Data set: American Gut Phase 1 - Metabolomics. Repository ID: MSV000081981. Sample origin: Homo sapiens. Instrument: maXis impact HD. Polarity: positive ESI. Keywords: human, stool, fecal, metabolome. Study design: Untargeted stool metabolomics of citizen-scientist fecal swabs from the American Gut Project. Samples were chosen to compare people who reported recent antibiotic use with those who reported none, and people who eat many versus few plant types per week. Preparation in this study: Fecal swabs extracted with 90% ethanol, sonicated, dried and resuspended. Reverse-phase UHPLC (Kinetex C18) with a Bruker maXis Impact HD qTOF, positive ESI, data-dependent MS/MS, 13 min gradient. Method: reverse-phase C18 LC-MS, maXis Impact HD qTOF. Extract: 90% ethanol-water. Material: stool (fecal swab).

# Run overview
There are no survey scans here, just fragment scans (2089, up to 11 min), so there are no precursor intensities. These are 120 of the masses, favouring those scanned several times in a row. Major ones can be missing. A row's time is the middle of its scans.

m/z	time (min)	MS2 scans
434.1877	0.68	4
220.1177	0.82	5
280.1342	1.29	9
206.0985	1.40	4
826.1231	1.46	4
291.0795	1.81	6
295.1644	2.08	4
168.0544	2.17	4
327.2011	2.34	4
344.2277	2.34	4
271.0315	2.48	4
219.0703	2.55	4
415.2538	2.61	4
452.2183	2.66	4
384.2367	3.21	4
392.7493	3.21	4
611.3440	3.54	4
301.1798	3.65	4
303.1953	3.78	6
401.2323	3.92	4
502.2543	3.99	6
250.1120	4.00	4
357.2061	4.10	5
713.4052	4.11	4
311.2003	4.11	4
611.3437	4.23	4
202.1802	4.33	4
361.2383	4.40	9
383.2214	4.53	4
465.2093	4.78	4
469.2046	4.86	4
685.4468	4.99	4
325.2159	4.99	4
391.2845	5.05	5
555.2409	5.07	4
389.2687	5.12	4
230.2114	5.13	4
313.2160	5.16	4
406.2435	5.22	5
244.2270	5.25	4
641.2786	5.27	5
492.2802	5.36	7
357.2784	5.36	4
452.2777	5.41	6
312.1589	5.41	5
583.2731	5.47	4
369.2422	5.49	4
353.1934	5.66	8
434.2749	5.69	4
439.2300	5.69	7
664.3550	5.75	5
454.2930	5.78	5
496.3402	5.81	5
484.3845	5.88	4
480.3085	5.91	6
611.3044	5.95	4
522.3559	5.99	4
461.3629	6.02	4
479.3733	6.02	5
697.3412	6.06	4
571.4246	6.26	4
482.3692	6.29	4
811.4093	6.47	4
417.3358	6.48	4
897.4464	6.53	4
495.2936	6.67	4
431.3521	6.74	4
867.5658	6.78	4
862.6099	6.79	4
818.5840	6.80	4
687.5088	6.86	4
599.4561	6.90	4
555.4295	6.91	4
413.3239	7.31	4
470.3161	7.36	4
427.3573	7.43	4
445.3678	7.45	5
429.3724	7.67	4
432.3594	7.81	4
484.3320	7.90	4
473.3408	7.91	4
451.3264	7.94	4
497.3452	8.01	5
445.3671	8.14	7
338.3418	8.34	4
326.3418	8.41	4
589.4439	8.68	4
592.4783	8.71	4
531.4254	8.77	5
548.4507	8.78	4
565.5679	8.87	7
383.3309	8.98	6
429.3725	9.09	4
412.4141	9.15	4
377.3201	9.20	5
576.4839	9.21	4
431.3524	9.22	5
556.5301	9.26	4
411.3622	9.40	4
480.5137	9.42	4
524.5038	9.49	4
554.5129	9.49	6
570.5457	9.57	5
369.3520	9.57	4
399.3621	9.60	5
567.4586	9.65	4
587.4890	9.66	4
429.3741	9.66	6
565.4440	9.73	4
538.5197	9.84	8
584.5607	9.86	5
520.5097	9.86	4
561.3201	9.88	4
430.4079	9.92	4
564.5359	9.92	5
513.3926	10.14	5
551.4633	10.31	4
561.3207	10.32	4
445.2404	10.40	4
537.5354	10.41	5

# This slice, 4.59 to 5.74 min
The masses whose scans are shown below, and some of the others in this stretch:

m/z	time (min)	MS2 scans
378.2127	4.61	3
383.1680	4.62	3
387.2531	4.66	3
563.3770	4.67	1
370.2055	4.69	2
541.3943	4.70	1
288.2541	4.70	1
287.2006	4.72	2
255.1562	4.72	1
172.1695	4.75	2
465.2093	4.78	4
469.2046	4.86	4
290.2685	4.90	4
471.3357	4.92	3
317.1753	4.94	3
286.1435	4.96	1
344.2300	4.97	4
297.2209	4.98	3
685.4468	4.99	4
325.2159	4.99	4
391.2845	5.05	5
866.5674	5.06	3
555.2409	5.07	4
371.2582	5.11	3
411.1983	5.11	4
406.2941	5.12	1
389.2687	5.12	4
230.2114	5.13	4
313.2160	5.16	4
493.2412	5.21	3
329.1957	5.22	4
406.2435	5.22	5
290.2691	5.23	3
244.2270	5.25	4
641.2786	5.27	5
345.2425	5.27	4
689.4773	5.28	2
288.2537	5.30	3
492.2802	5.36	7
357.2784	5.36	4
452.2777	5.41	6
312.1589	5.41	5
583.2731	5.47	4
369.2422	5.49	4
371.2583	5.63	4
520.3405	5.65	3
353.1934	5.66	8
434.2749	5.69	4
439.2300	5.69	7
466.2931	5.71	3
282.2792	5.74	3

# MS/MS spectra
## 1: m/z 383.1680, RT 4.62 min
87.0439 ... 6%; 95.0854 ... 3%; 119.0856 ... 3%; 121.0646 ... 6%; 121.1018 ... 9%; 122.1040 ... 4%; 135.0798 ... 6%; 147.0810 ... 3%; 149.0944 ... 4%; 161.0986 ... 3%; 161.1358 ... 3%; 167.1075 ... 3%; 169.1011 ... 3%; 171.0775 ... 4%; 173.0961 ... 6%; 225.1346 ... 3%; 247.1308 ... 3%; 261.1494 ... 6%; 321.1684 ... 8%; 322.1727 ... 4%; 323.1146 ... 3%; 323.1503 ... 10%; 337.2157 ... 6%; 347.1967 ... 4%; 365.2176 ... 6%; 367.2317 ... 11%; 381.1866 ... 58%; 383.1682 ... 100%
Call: Best ion formula, uncertain: C17H28NaO8+.

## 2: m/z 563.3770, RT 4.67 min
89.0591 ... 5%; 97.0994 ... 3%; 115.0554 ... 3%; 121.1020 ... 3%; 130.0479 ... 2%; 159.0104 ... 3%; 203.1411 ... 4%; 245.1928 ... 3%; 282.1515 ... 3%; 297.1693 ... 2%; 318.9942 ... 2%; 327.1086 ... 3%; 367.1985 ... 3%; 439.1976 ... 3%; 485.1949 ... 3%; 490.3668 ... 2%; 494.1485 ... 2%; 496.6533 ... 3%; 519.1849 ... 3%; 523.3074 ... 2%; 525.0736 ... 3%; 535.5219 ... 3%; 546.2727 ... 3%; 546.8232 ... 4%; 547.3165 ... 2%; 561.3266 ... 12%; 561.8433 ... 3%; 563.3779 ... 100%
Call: The ion is C27H56NaO10+. This ion alone may not settle the call.

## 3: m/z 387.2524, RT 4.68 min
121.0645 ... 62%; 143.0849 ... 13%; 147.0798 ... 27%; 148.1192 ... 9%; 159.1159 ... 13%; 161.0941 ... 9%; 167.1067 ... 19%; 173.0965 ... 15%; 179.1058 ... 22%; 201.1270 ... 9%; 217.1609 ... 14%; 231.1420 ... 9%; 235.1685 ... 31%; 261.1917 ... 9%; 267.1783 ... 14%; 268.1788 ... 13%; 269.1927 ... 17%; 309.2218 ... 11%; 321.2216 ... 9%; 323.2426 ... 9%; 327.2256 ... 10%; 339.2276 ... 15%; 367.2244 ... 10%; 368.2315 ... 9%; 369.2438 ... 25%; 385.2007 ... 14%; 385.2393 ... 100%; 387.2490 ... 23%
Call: Best ion formula, uncertain: C24H35O4+. This scan alone may not settle the call.
Chance of each structure for C24H34O4 [M+H]+: CC(C)OCC(=O)C1CCC2C3CCC4=CC(=O)C=CC4(C)C3C(O)CC12C, p=0.07; CC(=O)C1(C(C)C(O)O)CCC2C3CCC4=CC(=O)C=CC4(C)C3CCC21C, p=0.06; CC(=O)OCC(C)C1CCC2C3CCC4=CC(=O)C=CC4(C)C3C(O)CC12C, p=0.06; other, p=0.81

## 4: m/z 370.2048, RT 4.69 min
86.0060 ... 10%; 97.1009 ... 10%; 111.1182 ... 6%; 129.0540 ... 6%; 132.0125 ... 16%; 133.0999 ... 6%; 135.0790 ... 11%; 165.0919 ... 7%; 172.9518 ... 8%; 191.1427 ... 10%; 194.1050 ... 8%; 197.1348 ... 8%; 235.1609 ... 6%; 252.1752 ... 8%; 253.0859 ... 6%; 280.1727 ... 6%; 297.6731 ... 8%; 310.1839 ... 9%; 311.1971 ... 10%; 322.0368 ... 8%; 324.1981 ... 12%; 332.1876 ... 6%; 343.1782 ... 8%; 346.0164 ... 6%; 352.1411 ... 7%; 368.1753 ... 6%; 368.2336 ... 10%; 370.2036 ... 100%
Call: Neutral losses: CH2O2 to 324.1981, C2H4O2 to 310.1839. Best ion formula, uncertain: C19H32NO4S+. This scan alone may not settle the call.

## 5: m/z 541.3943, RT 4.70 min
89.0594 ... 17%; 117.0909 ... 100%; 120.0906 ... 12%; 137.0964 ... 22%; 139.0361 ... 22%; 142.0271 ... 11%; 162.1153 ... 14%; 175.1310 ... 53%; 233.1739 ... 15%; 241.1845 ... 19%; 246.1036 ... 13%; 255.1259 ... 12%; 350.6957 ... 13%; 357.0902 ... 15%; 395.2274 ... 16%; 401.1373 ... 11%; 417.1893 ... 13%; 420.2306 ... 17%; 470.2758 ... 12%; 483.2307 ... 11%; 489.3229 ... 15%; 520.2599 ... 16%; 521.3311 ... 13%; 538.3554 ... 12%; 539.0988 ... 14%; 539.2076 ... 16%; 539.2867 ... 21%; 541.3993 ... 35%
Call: Best ion formula, uncertain: C27H57O10+. Some main peaks are unassigned, so the spectrum may be mixed.

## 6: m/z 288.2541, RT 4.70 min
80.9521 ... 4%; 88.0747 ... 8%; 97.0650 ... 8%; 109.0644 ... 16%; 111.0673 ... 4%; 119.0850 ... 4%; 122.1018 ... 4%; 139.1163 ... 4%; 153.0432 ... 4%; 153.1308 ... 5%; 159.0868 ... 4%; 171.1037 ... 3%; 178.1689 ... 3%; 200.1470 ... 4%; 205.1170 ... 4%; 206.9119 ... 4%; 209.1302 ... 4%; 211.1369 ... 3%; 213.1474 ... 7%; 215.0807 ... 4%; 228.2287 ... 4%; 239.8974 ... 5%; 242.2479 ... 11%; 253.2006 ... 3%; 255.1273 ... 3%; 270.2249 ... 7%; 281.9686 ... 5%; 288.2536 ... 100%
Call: Neutral losses: CH2O2 to 242.2479. Best ion formula, uncertain: C16H34NO3+.

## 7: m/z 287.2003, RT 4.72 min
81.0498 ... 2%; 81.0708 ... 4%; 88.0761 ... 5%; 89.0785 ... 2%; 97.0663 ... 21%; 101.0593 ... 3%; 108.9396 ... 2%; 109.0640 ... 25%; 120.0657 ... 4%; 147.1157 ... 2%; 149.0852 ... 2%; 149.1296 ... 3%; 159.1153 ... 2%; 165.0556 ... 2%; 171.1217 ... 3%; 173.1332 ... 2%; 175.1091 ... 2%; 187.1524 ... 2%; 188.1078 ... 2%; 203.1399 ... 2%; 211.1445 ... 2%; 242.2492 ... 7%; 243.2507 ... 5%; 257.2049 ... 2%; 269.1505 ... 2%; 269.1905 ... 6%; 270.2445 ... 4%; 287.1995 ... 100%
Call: Neutral losses: H2O to 269.1905. [M+H]+ of C19H26O2; a weak lead is 4-Androstene-3,17-dione, CC12CCC3C(CCC4=CC(=O)CCC43C)C1CCC2=O or something close to it.

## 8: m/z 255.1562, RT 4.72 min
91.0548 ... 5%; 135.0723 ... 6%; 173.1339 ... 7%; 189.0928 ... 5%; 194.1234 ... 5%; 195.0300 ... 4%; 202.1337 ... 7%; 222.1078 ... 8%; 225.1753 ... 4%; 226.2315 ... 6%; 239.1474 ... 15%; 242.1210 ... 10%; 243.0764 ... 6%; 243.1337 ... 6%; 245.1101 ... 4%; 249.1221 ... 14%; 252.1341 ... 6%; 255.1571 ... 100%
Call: Best ion formula, uncertain: C12H24NaO4+. This scan alone may not settle the call.

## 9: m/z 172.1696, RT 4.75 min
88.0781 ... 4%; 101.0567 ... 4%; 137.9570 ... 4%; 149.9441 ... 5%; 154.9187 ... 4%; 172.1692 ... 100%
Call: The ion is C10H22NO+.

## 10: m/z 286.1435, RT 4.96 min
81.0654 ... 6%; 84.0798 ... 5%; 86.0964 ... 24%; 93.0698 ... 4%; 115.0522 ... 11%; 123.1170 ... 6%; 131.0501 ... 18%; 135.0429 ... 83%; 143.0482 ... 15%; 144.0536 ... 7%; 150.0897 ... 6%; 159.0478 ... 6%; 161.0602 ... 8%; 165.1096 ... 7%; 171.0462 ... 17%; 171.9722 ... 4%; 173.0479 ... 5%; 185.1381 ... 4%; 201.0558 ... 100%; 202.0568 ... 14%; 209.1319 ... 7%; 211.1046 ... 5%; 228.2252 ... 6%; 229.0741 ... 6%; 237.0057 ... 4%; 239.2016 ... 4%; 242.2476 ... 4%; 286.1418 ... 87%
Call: C17H19NO3, [M+H]+: Piperine or an isomer (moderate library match). O=C(C=CC=Cc1ccc2c(c1)OCO2)N1CCCCC1

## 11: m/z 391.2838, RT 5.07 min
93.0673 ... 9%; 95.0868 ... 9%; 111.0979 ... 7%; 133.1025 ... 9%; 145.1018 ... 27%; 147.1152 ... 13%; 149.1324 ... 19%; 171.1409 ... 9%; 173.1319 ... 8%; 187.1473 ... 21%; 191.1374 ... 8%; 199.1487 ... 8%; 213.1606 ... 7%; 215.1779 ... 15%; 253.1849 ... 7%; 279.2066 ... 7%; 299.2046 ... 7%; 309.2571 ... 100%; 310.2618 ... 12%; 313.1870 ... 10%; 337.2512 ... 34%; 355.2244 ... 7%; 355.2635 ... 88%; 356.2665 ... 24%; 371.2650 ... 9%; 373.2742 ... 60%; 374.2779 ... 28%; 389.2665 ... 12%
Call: C24H38O4, [M+H]+: 12-Ketolithocholic acid or an isomer (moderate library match). CC(CCC(=O)O)C1CCC2C3CCC4CC(O)CCC4(C)C3CC(=O)C12C

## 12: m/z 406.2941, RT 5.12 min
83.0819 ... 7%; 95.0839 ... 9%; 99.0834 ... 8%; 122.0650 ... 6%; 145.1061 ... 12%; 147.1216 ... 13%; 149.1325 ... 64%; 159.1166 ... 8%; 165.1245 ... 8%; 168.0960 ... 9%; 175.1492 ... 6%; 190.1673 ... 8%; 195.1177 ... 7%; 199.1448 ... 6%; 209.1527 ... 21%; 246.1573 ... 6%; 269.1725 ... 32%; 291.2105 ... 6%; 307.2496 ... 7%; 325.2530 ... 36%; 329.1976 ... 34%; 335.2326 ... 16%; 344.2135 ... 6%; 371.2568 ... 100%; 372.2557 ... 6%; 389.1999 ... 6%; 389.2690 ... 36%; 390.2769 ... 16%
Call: The ion is C24H40NO4+. Likely class: Steroids and steroid derivatives.
Chance of each structure for C24H36O4 [M+NH4]+: 3,12-Diketocholanic acid, CC(CCC(=O)O)C1CCC2C3CCC4CC(=O)CCC4(C)C3CC(=O)C12C, p=0.24; 3,7-Diketocholanic acid, CC(CCC(=O)O)C1CCC2C3C(=O)CC4CC(=O)CCC4(C)C3CCC12C, p=0.08; 3,6-Diketocholanic acid, CC(CCC(=O)O)C1CCC2C3CC(=O)C4CC(=O)CCC4(C)C3CCC12C, p=0.05; other, p=0.63

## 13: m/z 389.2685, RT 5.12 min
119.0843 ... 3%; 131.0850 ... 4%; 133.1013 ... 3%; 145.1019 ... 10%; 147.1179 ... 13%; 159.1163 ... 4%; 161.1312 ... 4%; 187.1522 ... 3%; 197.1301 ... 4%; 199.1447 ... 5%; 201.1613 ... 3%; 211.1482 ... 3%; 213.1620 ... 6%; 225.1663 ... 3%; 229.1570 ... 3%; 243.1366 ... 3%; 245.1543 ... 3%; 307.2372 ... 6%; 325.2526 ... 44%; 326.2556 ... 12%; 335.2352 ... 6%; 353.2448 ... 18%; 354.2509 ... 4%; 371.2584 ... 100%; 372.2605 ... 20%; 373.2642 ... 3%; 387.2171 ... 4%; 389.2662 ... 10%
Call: The ion is C24H37O4+. Likely class: Steroids and steroid derivatives.

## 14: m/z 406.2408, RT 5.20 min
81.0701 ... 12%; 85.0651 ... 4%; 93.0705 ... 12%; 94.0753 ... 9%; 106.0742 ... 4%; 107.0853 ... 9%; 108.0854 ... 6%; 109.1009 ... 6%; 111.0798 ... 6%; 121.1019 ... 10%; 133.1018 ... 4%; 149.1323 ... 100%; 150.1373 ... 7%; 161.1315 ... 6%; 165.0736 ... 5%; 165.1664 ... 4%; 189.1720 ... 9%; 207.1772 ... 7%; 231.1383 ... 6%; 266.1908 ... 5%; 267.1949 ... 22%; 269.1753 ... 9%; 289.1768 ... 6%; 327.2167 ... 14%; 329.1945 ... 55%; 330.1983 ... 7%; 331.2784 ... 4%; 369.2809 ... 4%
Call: C19H36NO8+; most likely C19H32O8 as [M+NH4]+. No structure assigned.

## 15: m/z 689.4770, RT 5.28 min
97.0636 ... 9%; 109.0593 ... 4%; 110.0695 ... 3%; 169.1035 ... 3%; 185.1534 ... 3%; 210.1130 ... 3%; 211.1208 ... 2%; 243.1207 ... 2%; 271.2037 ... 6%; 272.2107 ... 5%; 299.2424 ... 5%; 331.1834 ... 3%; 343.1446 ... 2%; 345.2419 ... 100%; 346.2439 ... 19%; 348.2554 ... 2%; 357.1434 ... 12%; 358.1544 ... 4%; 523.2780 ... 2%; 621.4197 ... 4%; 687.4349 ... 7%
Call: Best ion formula, uncertain: C44H65O6+. This ion alone may not settle the call.

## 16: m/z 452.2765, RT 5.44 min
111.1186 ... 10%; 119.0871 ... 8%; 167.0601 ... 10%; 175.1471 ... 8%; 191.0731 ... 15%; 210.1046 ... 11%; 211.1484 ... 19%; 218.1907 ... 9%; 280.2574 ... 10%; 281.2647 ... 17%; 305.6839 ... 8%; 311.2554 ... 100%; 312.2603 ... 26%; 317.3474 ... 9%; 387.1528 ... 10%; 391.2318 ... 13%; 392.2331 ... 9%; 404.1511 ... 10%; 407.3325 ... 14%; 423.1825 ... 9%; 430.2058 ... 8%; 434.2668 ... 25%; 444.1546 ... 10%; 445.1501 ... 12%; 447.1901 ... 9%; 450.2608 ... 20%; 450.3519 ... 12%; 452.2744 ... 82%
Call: Fragments are those of a lysophosphatidylethanolamine. Mass fits LPE 16:1, C21H42NO7P, as [M+H]+. The chain is known only by its carbons and double bonds.

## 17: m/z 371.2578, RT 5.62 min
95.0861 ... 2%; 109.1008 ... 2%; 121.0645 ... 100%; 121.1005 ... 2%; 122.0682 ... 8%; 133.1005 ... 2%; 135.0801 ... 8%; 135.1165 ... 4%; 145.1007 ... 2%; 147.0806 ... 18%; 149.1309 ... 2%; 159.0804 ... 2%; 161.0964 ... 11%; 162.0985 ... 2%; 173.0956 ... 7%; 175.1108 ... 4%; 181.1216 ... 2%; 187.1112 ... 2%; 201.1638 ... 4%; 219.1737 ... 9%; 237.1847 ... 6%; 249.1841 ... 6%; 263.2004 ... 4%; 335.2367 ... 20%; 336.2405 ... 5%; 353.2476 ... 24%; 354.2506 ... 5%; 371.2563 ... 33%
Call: The ion is C24H35O3+. Likely class: Steroids and steroid derivatives.

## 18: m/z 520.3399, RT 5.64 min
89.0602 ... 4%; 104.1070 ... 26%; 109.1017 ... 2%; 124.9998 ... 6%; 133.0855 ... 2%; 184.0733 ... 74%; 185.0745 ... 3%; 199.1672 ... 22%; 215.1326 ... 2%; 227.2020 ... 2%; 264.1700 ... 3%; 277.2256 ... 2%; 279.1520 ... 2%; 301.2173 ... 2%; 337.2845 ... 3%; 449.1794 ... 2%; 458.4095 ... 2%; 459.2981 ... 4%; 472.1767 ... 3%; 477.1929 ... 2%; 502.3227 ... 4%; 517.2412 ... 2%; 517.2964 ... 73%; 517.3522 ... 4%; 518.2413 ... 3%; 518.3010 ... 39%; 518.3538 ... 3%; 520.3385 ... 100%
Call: Level 3: LPC 18:2 | C26H50NO7P | [M+H]+.

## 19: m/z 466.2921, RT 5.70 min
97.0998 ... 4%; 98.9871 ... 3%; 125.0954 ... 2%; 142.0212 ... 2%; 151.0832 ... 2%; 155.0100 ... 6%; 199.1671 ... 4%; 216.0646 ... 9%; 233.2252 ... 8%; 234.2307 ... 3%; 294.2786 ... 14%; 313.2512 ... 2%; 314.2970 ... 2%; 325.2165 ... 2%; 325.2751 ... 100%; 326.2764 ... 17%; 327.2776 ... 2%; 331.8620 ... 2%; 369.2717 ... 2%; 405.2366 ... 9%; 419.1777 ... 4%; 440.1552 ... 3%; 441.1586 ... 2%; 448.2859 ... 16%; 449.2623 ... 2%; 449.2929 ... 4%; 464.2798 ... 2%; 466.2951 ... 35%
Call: Level 3: LPE 17:1 | C22H44NO7P | [M+H]+.

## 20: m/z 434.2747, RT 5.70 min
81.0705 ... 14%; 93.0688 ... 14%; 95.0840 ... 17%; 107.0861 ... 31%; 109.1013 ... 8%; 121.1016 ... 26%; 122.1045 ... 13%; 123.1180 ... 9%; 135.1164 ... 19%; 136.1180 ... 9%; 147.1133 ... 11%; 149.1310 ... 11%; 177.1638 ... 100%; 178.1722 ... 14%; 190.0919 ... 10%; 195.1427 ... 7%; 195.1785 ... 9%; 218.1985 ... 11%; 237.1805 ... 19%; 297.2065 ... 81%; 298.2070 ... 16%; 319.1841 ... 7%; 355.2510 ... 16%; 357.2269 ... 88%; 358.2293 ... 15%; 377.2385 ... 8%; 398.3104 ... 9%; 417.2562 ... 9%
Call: C21H40NO8+; most likely C21H36O8 as [M+NH4]+. No structure assigned.
Chance of each structure for C21H36O8 [M+NH4]+: [7-acetyloxy-4,4-bis(3-acetyloxypropyl)heptyl] acetate, CC(=O)OCCCC(CCCOC(C)=O)(CCCOC(C)=O)CCCOC(C)=O, p=0.07; [(2S,3S,4R)-2,3,4-triacetyloxytridecyl] acetate, CCCCCCCCCC(OC(C)=O)C(OC(C)=O)C(COC(C)=O)OC(C)=O, p=0.05; other, p=0.88

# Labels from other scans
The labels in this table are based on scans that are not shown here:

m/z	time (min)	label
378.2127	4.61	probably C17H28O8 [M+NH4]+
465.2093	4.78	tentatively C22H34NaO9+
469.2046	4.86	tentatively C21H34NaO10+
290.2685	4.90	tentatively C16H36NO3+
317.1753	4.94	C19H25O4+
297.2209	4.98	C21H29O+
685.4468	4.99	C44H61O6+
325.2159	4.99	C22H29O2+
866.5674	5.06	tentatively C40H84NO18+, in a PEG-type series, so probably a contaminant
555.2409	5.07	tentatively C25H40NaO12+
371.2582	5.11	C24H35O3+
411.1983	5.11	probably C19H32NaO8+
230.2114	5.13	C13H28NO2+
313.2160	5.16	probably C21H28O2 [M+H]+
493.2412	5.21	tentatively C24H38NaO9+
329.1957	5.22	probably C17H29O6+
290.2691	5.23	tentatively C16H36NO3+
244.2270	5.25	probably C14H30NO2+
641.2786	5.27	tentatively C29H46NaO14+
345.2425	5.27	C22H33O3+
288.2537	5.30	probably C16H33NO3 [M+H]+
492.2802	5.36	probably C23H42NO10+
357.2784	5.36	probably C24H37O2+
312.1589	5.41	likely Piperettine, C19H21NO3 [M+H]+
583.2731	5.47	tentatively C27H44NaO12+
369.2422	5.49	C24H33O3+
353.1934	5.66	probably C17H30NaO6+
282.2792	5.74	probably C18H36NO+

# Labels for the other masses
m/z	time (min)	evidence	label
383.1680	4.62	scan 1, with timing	probably [M+Na]+ of the molecule that gives 378.2127 (C17H28O8)
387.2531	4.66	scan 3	tentatively C24H35O4+
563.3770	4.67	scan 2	probably C27H56NaO10+
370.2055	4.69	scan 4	tentatively C19H32NO4S+
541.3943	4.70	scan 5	tentatively C27H57O10+ (the spectrum may be mixed)
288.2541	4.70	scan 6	tentatively C16H34NO3+
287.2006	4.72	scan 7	tentatively 4-Androstene-3,17-dione or an isomer, C19H26O2 [M+H]+
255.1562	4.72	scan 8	tentatively C12H24NaO4+
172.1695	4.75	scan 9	probably C10H22NO+
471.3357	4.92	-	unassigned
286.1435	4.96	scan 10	tentatively Piperine or an isomer, C17H19NO3 [M+H]+
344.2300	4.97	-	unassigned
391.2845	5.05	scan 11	tentatively 12-Ketolithocholic acid or an isomer, C24H38O4 [M+H]+
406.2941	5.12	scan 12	C24H40NO4+
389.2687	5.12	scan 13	C24H37O4+
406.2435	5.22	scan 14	probably C19H32O8 [M+NH4]+
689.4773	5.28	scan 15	tentatively C44H65O6+
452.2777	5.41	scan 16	LPE 16:1, C21H42NO7P [M+H]+
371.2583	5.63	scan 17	C24H35O3+
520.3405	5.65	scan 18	LPC 18:2, C26H50NO7P [M+H]+
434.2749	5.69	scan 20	probably C21H36O8 [M+NH4]+
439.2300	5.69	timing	probably [M+Na]+ of the molecule that gives 434.2749 (C21H36O8)
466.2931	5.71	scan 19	LPE 17:1, C22H44NO7P [M+H]+

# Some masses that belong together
- At 4.61 min, 2 masses probably come from one molecule, C17H28O8: 378.2127 [M+NH4]+ and 383.1680 [M+Na]+.
- At 5.69 min, 2 masses probably come from one molecule, C21H36O8: 434.2749 [M+NH4]+ and 439.2300 [M+Na]+.